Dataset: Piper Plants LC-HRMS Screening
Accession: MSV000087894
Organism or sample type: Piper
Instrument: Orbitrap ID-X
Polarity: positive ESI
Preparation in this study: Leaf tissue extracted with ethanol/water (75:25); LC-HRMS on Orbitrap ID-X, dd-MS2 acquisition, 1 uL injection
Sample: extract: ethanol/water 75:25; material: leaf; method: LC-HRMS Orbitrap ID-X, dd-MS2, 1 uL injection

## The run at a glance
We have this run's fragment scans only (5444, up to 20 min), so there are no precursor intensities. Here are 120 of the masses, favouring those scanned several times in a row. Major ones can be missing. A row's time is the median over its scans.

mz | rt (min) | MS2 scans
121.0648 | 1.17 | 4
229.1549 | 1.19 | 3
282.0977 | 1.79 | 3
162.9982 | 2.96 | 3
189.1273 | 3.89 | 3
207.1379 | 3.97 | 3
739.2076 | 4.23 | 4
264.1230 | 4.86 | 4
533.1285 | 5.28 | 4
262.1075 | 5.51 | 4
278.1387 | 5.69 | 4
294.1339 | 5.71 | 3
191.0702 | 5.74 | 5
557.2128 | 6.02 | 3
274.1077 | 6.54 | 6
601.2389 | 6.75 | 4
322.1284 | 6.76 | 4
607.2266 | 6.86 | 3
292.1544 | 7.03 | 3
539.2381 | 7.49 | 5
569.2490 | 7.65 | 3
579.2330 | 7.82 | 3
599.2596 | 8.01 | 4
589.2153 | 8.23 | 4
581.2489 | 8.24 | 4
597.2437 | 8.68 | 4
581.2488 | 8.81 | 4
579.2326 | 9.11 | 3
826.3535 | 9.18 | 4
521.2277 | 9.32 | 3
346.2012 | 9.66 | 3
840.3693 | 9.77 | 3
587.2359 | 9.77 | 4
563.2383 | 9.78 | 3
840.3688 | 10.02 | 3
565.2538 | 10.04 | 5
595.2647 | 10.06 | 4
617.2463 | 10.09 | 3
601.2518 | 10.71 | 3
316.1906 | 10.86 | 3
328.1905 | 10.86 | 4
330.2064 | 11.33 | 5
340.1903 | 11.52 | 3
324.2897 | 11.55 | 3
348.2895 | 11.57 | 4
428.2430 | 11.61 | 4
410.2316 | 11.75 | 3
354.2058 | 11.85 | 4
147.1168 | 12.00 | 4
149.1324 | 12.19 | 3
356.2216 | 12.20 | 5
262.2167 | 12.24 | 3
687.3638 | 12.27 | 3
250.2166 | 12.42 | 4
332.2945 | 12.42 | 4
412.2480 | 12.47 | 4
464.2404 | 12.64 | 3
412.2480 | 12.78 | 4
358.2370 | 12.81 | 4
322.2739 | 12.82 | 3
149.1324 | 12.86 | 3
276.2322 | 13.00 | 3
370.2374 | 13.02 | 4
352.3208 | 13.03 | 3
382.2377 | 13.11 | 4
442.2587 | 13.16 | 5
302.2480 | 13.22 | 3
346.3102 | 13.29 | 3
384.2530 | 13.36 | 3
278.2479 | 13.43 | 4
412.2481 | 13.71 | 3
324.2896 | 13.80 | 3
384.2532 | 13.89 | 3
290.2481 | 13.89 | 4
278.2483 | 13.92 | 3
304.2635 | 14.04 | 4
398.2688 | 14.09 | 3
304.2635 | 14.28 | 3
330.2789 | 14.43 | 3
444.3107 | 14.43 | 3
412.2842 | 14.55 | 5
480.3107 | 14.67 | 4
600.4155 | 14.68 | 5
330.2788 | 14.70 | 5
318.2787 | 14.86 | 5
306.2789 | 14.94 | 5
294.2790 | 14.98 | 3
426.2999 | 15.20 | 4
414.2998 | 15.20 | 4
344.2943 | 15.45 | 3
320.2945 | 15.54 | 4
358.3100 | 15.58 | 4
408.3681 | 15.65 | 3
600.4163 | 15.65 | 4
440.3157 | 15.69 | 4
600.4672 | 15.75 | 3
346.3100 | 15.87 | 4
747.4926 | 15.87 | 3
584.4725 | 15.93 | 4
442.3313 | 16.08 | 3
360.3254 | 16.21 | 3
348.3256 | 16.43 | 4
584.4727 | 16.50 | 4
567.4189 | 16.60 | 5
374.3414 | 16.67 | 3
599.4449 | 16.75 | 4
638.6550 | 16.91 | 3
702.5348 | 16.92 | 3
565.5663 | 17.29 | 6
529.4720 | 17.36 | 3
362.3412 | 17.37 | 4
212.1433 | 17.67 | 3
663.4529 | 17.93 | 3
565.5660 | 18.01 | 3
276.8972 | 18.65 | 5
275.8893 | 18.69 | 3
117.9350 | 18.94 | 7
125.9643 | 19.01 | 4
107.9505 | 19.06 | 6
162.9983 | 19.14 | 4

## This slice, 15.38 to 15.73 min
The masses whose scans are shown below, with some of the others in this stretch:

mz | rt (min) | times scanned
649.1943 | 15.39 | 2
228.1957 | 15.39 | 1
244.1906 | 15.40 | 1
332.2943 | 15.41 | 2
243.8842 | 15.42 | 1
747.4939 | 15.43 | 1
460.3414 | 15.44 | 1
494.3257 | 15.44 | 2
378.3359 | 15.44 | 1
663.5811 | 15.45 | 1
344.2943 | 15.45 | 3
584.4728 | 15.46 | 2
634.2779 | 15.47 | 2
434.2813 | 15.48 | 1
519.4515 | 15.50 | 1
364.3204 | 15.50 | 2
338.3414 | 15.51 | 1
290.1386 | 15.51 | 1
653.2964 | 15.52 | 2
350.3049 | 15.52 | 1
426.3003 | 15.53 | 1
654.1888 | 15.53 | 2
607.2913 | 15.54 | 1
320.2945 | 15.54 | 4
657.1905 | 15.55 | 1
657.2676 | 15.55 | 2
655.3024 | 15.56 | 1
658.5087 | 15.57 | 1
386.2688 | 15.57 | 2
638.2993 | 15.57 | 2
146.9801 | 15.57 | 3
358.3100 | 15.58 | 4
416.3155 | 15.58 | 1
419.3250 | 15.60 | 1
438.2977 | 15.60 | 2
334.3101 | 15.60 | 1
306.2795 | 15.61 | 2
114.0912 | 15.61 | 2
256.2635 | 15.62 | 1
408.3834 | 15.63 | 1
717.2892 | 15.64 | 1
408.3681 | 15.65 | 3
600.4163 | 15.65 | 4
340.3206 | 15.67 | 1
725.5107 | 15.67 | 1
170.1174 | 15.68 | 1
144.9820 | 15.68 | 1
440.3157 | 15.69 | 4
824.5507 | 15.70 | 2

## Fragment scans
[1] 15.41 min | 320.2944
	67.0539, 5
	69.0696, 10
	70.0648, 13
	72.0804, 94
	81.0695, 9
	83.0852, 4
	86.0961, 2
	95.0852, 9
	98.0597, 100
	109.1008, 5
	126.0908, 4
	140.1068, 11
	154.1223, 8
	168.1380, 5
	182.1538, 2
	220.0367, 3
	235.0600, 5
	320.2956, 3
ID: A weak lead: FA 17:2 amide of pyrrolidine, C21H37NO, [M+H]+.
Fragment ions: m/z 67.0539 C5H7+; m/z 69.0696 C5H9+; m/z 70.0648 C4H8N+; m/z 72.0804 C4H10N+; m/z 81.0695 C6H9+; m/z 83.0852 C6H11+; m/z 95.0852 C7H11+; m/z 98.0597 C5H8NO+; m/z 109.1008 C8H13+; m/z 140.1068 C8H14NO+; m/z 154.1223 C9H16NO+; m/z 168.1380 C10H18NO+; m/z 320.2956 C21H38NO+ precursor

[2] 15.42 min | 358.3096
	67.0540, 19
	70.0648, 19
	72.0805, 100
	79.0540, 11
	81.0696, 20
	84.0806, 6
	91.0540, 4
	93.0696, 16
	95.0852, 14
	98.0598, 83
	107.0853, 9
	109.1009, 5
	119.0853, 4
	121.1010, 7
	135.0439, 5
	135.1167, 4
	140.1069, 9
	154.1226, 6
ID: Probably FA 20:4 amide of pyrrolidine, C24H39NO, as [M+H]+.
Fragment ions: m/z 67.0540 C5H7+; m/z 70.0648 C4H8N+; m/z 72.0805 C4H10N+; m/z 79.0540 C6H7+; m/z 81.0696 C6H9+; m/z 84.0806 C5H10N+; m/z 91.0540 C7H7+; m/z 93.0696 C7H9+; m/z 95.0852 C7H11+; m/z 98.0598 C5H8NO+; m/z 107.0853 C8H11+; m/z 109.1009 C8H13+; m/z 121.1010 C9H13+; m/z 140.1069 C8H14NO+; m/z 154.1226 C9H16NO+

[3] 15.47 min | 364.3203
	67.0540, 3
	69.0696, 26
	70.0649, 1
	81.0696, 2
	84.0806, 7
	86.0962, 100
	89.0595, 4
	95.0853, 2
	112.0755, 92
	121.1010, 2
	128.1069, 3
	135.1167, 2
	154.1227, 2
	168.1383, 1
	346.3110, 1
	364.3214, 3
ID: A weak lead: FA 18:2;O amide of piperidine, C23H41NO2, [M+H]+.
Fragment ions: m/z 69.0696 C5H9+; m/z 84.0806 C5H10N+; m/z 86.0962 C5H12N+; m/z 112.0755 C6H10NO+; m/z 364.3214 C23H42NO2+ precursor

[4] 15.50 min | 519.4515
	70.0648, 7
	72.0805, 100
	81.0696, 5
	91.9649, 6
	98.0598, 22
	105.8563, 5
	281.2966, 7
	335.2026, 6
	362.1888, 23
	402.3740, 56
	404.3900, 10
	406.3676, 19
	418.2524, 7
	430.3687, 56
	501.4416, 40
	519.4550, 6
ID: Best ion formula, uncertain: C32H59N2O3+.
Fragment ions: m/z 70.0648 C4H8N+; m/z 72.0805 C4H10N+; m/z 81.0696 C6H9+; m/z 98.0598 C5H8NO+; m/z 406.3676 C26H48NO2+; m/z 430.3687 C28H48NO2+ loss of C4H11NO; m/z 501.4416 C32H57N2O2+ loss of H2O; m/z 519.4550 C32H59N2O3+ precursor

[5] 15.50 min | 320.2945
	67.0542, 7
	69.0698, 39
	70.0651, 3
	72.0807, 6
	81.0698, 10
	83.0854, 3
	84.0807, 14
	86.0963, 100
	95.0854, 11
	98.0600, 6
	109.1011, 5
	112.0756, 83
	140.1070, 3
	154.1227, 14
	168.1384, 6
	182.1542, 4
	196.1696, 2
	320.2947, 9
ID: A weak lead: FA 16:2 amide of piperidine, C21H37NO, [M+H]+.
Fragment ions: m/z 67.0542 C5H7+; m/z 69.0698 C5H9+; m/z 72.0807 C4H10N+; m/z 81.0698 C6H9+; m/z 84.0807 C5H10N+; m/z 86.0963 C5H12N+; m/z 95.0854 C7H11+; m/z 98.0600 C5H8NO+; m/z 109.1011 C8H13+; m/z 112.0756 C6H10NO+; m/z 154.1227 C9H16NO+; m/z 168.1384 C10H18NO+; m/z 320.2947 C21H38NO+ precursor

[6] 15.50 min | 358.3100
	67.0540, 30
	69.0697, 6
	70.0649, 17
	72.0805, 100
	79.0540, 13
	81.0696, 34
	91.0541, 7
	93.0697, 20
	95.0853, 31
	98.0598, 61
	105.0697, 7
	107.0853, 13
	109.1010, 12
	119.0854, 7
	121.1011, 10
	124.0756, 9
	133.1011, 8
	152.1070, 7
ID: Probably FA 20:4 amide of pyrrolidine, C24H39NO, as [M+H]+.
Fragment ions: m/z 67.0540 C5H7+; m/z 69.0697 C5H9+; m/z 70.0649 C4H8N+; m/z 72.0805 C4H10N+; m/z 79.0540 C6H7+; m/z 81.0696 C6H9+; m/z 91.0541 C7H7+; m/z 93.0697 C7H9+; m/z 95.0853 C7H11+; m/z 98.0598 C5H8NO+; m/z 105.0697 C8H9+; m/z 107.0853 C8H11+; m/z 109.1010 C8H13+; m/z 119.0854 C9H11+; m/z 121.1011 C9H13+; m/z 124.0756 C7H10NO+; m/z 133.1011 C10H13+; m/z 152.1070 C9H14NO+

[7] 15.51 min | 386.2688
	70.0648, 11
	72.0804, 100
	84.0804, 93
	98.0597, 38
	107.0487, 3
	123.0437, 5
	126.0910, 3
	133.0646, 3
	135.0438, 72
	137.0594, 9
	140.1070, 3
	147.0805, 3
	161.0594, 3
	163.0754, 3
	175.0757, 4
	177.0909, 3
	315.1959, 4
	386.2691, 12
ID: Tentatively O=C(CCCCCCCCCCC=Cc1ccc2c(c1)OCO2)N1CCCC1 or a related isomer (C24H35NO3, [M+H]+). Class: Benzodioxoles.
Chance of each structure for C24H35NO3 [M+H]+: 0.32 O=C(CCCCCCCCCCC=Cc1ccc2c(c1)OCO2)N1CCCC1; 0.68 not listed
Fragment ions: m/z 70.0648 C4H8N+; m/z 72.0804 C4H10N+; m/z 84.0804 C5H10N+; m/z 98.0597 C5H8NO+; m/z 123.0437 C7H7O2+; m/z 135.0438 C8H7O2+; m/z 137.0594 C8H9O2+; m/z 175.0757 C11H11O2+; m/z 315.1959 C20H27O3+ loss of C4H9N; m/z 386.2691 C24H36NO3+ precursor

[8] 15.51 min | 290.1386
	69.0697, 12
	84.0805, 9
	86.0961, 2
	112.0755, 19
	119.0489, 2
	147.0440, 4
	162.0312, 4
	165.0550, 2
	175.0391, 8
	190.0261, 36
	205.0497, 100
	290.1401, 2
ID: Tentatively COc1cc2c(cc1C=CC(=O)N1CCCCC1)OCO2 or a related isomer (C16H19NO4, [M+H]+).
Chance of each structure for C16H19NO4 [M+H]+: 0.40 COc1cc2c(cc1C=CC(=O)N1CCCCC1)OCO2; 0.04 COc1cc(C=CC(=O)N2CCCCC2)cc2c1OCO2; 0.56 not listed
Fragment ions: m/z 69.0697 C5H9+; m/z 84.0805 C5H10N+; m/z 112.0755 C6H10NO+; m/z 147.0440 C9H7O2+; m/z 175.0391 C10H7O3+; m/z 190.0261 C10H6O4+•; m/z 205.0497 C11H9O4+ loss of C5H11N; m/z 290.1401 C16H20NO4+ precursor

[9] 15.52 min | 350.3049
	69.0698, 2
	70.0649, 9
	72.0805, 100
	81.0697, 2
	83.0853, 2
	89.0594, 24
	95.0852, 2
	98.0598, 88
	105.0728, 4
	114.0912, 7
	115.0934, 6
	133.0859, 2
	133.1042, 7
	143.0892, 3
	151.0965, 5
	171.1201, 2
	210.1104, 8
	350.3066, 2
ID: C22H40NO2+; most likely C22H39NO2 as [M+H]+. No structure assigned.
Fragment ions: m/z 70.0649 C4H8N+; m/z 72.0805 C4H10N+; m/z 98.0598 C5H8NO+; m/z 114.0912 C6H12NO+; m/z 350.3066 C22H40NO2+ precursor

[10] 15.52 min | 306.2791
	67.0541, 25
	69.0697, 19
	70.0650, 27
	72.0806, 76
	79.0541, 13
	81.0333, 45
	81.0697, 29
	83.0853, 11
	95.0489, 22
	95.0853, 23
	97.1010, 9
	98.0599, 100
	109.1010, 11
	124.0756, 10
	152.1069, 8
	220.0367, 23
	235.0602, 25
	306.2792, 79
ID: A weak lead: FA 16:2 amide of pyrrolidine, C20H35NO, [M+H]+.
Fragment ions: m/z 67.0541 C5H7+; m/z 69.0697 C5H9+; m/z 70.0650 C4H8N+; m/z 72.0806 C4H10N+; m/z 79.0541 C6H7+; m/z 81.0333 C5H5O+; m/z 81.0697 C6H9+; m/z 83.0853 C6H11+; m/z 95.0489 C6H7O+; m/z 95.0853 C7H11+; m/z 97.1010 C7H13+; m/z 98.0599 C5H8NO+; m/z 109.1010 C8H13+; m/z 124.0756 C7H10NO+; m/z 152.1069 C9H14NO+; m/z 306.2792 C20H36NO+ precursor

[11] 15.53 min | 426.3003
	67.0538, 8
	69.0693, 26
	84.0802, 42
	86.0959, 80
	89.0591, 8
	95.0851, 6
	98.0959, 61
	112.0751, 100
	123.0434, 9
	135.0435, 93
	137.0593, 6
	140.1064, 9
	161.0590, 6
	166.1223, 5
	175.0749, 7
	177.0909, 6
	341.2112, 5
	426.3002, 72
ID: C27H40NO3+; most likely C27H39NO3 as [M+H]+. No structure assigned. Class: Benzodioxoles.
Chance of each structure for C27H39NO3 [M+H]+: 0.17 O=C(C=CCCCCCCCCCCC=Cc1ccc2c(c1)OCO2)N1CCCCC1 (in silico); 0.83 not listed
Fragment ions: m/z 67.0538 C5H7+; m/z 69.0693 C5H9+; m/z 84.0802 C5H10N+; m/z 86.0959 C5H12N+; m/z 95.0851 C7H11+; m/z 98.0959 C6H12N+; m/z 112.0751 C6H10NO+; m/z 123.0434 C7H7O2+; m/z 135.0435 C8H7O2+; m/z 137.0593 C8H9O2+; m/z 140.1064 C8H14NO+; m/z 161.0590 C10H9O2+; m/z 166.1223 C10H16NO+; m/z 175.0749 C11H11O2+; m/z 177.0909 C11H13O2+; m/z 341.2112 C22H29O3+ loss of C5H11N; m/z 426.3002 C27H40NO3+ precursor

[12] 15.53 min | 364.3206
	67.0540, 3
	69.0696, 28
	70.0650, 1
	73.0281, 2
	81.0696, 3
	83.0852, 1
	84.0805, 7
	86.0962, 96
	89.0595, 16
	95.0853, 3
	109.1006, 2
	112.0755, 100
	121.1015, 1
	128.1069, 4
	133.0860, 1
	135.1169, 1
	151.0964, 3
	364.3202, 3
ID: A weak lead: FA 18:2;O amide of piperidine, C23H41NO2, [M+H]+.
Fragment ions: m/z 69.0696 C5H9+; m/z 84.0805 C5H10N+; m/z 86.0962 C5H12N+; m/z 112.0755 C6H10NO+; m/z 364.3202 C23H42NO2+ precursor

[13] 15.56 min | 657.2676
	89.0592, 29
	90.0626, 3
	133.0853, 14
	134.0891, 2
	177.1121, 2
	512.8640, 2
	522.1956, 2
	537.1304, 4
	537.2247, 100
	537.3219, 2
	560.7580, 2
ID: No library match. Candidate ion formulas, none certain: C38H41O10+ 0.09. Low-mass fragments fit 133.0853 C6H13O3+, 89.0592 C4H9O2+. Often a marker: 89.0592 (polyethylene glycol unit); isomers are possible.

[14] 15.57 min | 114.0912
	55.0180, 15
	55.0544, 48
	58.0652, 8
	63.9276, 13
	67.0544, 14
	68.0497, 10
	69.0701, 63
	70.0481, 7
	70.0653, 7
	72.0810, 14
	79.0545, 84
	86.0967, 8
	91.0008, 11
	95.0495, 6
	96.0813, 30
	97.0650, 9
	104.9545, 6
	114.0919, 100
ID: The ion is C6H12NO+.
Fragment ions: m/z 55.0180 C3H3O+ loss of C3H9N; m/z 55.0544 C4H7+ loss of C2H5NO; m/z 58.0652 C3H8N+ loss of C3H4O; m/z 67.0544 C5H7+ loss of CH5NO; m/z 68.0497 C4H6N+ loss of C2H6O; m/z 69.0701 C5H9+ loss of CH3NO; m/z 70.0653 C4H8N+ loss of C2H4O; m/z 72.0810 C4H10N+ loss of C2H2O; m/z 79.0545 C6H7+ loss of H2O + NH3; m/z 86.0967 C5H12N+ loss of CO; m/z 96.0813 C6H10N+ loss of H2O; m/z 97.0650 C6H9O+ loss of NH3; m/z 114.0919 C6H12NO+ precursor

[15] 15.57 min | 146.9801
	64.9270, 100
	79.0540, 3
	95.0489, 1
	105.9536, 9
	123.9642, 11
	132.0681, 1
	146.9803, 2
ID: Reads as inorganic or metal-containing ion. This scan alone may not settle the call.

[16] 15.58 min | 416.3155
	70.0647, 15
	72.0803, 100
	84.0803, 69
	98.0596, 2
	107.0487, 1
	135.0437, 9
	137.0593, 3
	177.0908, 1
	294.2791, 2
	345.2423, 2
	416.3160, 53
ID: The ion is C26H42NO3+. Class: Benzodioxoles.
Fragment ions: m/z 70.0647 C4H8N+; m/z 72.0803 C4H10N+; m/z 84.0803 C5H10N+; m/z 135.0437 C8H7O2+; m/z 416.3160 C26H42NO3+ precursor

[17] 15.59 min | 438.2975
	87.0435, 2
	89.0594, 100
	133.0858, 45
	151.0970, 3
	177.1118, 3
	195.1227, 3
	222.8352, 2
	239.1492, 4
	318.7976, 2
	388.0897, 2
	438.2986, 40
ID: C26H41NNaO3+; most likely C26H41NO3 as [M+Na]+. No structure assigned. Another ion of the same compound would help confirm this.

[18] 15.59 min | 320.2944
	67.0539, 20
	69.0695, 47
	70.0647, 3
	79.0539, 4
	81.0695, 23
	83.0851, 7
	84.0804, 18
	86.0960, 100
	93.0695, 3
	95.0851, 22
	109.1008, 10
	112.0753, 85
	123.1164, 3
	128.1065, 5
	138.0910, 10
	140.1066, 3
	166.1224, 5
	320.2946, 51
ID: A weak lead: FA 16:2 amide of piperidine, C21H37NO, [M+H]+.
Fragment ions: m/z 67.0539 C5H7+; m/z 69.0695 C5H9+; m/z 81.0695 C6H9+; m/z 83.0851 C6H11+; m/z 84.0804 C5H10N+; m/z 86.0960 C5H12N+; m/z 95.0851 C7H11+; m/z 109.1008 C8H13+; m/z 112.0753 C6H10NO+; m/z 128.1065 C7H14NO+; m/z 138.0910 C8H12NO+; m/z 166.1224 C10H16NO+; m/z 320.2946 C21H38NO+ precursor

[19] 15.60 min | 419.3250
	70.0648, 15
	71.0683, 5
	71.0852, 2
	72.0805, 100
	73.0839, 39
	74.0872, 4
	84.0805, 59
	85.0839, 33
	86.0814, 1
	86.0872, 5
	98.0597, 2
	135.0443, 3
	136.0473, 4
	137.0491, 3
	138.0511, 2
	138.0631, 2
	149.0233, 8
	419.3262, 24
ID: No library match. Formula: undetermined. Low-mass fragments fit 84.0805 C5H10N+, 72.0805 C4H10N+, 70.0648 C4H8N+. Often a marker: 84.0805 (lysine or pipecolate immonium); isomers are possible.

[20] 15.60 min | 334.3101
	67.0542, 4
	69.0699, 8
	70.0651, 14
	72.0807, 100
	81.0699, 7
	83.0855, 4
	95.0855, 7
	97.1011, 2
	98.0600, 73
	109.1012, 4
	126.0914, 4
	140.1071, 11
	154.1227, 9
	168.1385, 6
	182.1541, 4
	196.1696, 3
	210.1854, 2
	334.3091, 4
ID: The ion is C22H40NO+. Class: Pyrrolidines.
Fragment ions: m/z 69.0699 C5H9+; m/z 70.0651 C4H8N+; m/z 72.0807 C4H10N+; m/z 81.0699 C6H9+; m/z 83.0855 C6H11+; m/z 95.0855 C7H11+; m/z 98.0600 C5H8NO+; m/z 140.1071 C8H14NO+; m/z 154.1227 C9H16NO+; m/z 168.1385 C10H18NO+; m/z 182.1541 C11H20NO+; m/z 334.3091 C22H40NO+ precursor

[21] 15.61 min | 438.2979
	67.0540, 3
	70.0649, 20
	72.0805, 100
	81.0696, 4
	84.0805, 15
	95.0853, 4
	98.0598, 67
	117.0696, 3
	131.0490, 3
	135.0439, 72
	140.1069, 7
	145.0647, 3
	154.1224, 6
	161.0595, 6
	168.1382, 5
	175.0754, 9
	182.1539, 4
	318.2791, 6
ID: C26H41NNaO3+; most likely C26H41NO3 as [M+Na]+. No structure assigned. Another ion of the same compound would help confirm this.
Fragment ions: m/z 70.0649 C4H8N+; m/z 72.0805 C4H10N+; m/z 81.0696 C6H9+; m/z 84.0805 C5H10N+; m/z 95.0853 C7H11+; m/z 98.0598 C5H8NO+; m/z 135.0439 C8H7O2+; m/z 140.1069 C8H14NO+; m/z 154.1224 C9H16NO+; m/z 161.0595 C10H9O2+; m/z 168.1382 C10H18NO+; m/z 175.0754 C11H11O2+; m/z 318.2791 C21H36NO+

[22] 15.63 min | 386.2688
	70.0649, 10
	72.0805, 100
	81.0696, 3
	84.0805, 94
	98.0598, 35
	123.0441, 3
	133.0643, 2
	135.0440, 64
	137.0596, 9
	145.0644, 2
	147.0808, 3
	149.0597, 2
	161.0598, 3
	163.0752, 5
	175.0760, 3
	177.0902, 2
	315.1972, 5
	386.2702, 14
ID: Tentatively O=C(CCCCCCCCCCC=Cc1ccc2c(c1)OCO2)N1CCCC1 or a related isomer (C24H35NO3, [M+H]+). Class: Benzodioxoles.
Chance of each structure for C24H35NO3 [M+H]+: 0.32 O=C(CCCCCCCCCCC=Cc1ccc2c(c1)OCO2)N1CCCC1; 0.68 not listed
Fragment ions: m/z 70.0649 C4H8N+; m/z 72.0805 C4H10N+; m/z 84.0805 C5H10N+; m/z 98.0598 C5H8NO+; m/z 135.0440 C8H7O2+; m/z 137.0596 C8H9O2+; m/z 163.0752 C10H11O2+; m/z 386.2702 C24H36NO3+ precursor

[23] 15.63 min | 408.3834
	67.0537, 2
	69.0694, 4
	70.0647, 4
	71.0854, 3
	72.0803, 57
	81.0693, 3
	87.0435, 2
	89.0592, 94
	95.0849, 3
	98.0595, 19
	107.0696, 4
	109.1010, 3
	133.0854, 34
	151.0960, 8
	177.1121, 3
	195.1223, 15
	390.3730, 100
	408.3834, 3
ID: Best ion formula, uncertain: C26H50NO2+.
Fragment ions: m/z 72.0803 C4H10N+; m/z 98.0595 C5H8NO+; m/z 390.3730 C26H48NO+ loss of H2O; m/z 408.3834 C26H50NO2+ precursor

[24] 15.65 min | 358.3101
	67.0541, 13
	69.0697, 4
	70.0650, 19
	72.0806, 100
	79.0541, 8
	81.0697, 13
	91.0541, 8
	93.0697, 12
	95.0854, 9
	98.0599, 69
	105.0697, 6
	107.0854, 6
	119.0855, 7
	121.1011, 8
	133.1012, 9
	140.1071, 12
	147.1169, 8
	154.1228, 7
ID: Probably FA 20:4 amide of pyrrolidine, C24H39NO, as [M+H]+.
Fragment ions: m/z 67.0541 C5H7+; m/z 69.0697 C5H9+; m/z 70.0650 C4H8N+; m/z 72.0806 C4H10N+; m/z 79.0541 C6H7+; m/z 81.0697 C6H9+; m/z 91.0541 C7H7+; m/z 93.0697 C7H9+; m/z 95.0854 C7H11+; m/z 98.0599 C5H8NO+; m/z 105.0697 C8H9+; m/z 107.0854 C8H11+; m/z 119.0855 C9H11+; m/z 121.1011 C9H13+; m/z 133.1012 C10H13+; m/z 140.1071 C8H14NO+; m/z 147.1169 C11H15+; m/z 154.1228 C9H16NO+

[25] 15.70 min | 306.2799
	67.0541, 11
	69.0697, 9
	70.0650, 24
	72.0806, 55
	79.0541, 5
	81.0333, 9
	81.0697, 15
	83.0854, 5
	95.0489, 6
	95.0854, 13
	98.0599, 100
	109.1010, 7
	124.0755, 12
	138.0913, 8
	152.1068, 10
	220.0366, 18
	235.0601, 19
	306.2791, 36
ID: A weak lead: FA 16:2 amide of pyrrolidine, C20H35NO, [M+H]+.
Fragment ions: m/z 67.0541 C5H7+; m/z 69.0697 C5H9+; m/z 70.0650 C4H8N+; m/z 72.0806 C4H10N+; m/z 79.0541 C6H7+; m/z 81.0333 C5H5O+; m/z 81.0697 C6H9+; m/z 83.0854 C6H11+; m/z 95.0489 C6H7O+; m/z 95.0854 C7H11+; m/z 98.0599 C5H8NO+; m/z 109.1010 C8H13+; m/z 124.0755 C7H10NO+; m/z 138.0913 C8H12NO+; m/z 152.1068 C9H14NO+; m/z 306.2791 C20H36NO+ precursor

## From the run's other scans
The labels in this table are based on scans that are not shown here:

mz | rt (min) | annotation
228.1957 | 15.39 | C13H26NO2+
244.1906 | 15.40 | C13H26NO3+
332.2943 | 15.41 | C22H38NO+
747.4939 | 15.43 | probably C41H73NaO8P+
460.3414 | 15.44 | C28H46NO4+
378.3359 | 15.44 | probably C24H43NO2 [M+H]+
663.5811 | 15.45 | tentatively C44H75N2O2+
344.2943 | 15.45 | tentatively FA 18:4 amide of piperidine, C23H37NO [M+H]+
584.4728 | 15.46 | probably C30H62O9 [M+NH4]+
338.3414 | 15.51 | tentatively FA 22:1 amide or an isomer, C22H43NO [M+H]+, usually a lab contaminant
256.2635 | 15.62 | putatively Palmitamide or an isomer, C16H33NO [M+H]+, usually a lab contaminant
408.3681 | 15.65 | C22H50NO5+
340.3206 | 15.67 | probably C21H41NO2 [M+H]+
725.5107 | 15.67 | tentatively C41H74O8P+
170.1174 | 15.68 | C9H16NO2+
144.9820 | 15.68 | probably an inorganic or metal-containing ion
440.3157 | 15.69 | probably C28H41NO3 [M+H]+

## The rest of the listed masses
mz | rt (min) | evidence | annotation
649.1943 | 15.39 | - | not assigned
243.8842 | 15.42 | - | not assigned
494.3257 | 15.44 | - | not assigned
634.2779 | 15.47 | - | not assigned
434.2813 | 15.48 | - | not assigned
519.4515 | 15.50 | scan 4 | tentatively C32H59N2O3+
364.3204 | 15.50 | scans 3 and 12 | tentatively FA 18:2;O amide of piperidine, C23H41NO2 [M+H]+
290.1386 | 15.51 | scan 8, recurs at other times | tentatively COc1cc2c(cc1C=CC(=O)N1CCCCC1)OCO2 or an isomer, C16H19NO4 [M+H]+ (perhaps background, or a peak's tail)
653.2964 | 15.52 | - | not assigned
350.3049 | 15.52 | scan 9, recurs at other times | probably C22H39NO2 [M+H]+ (perhaps background, or a peak's tail)
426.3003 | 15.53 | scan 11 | probably C27H39NO3 [M+H]+
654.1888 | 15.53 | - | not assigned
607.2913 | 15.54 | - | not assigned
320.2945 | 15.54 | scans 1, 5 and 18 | tentatively FA 17:2 amide of pyrrolidine, C21H37NO [M+H]+
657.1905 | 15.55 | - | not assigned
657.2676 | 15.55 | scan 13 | not assigned
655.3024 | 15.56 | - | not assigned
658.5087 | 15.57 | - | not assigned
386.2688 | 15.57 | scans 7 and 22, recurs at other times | tentatively O=C(CCCCCCCCCCC=Cc1ccc2c(c1)OCO2)N1CCCC1 or an isomer, C24H35NO3 [M+H]+ (perhaps background, or a peak's tail)
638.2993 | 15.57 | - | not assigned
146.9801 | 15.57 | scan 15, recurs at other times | probably an inorganic or metal-containing ion (perhaps background, or a peak's tail)
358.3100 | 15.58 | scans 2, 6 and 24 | likely FA 20:4 amide of pyrrolidine, C24H39NO [M+H]+
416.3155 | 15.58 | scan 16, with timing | probably [M+H]+ of the molecule that gives 438.2977 (C26H41NO3)
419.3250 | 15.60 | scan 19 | not assigned
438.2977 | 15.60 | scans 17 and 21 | probably C26H41NO3 [M+Na]+
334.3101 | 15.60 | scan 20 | C22H40NO+
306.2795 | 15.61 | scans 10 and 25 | tentatively FA 16:2 amide of pyrrolidine, C20H35NO [M+H]+
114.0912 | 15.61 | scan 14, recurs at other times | C6H12NO+ (perhaps background, or a peak's tail)
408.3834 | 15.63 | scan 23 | tentatively C26H50NO2+
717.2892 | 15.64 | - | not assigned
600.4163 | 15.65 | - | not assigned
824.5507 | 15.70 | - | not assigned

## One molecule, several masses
- At 15.60 min, 2 masses probably come from one molecule, C26H41NO3: 438.2977 [M+Na]+ and 416.3155 [M+H]+.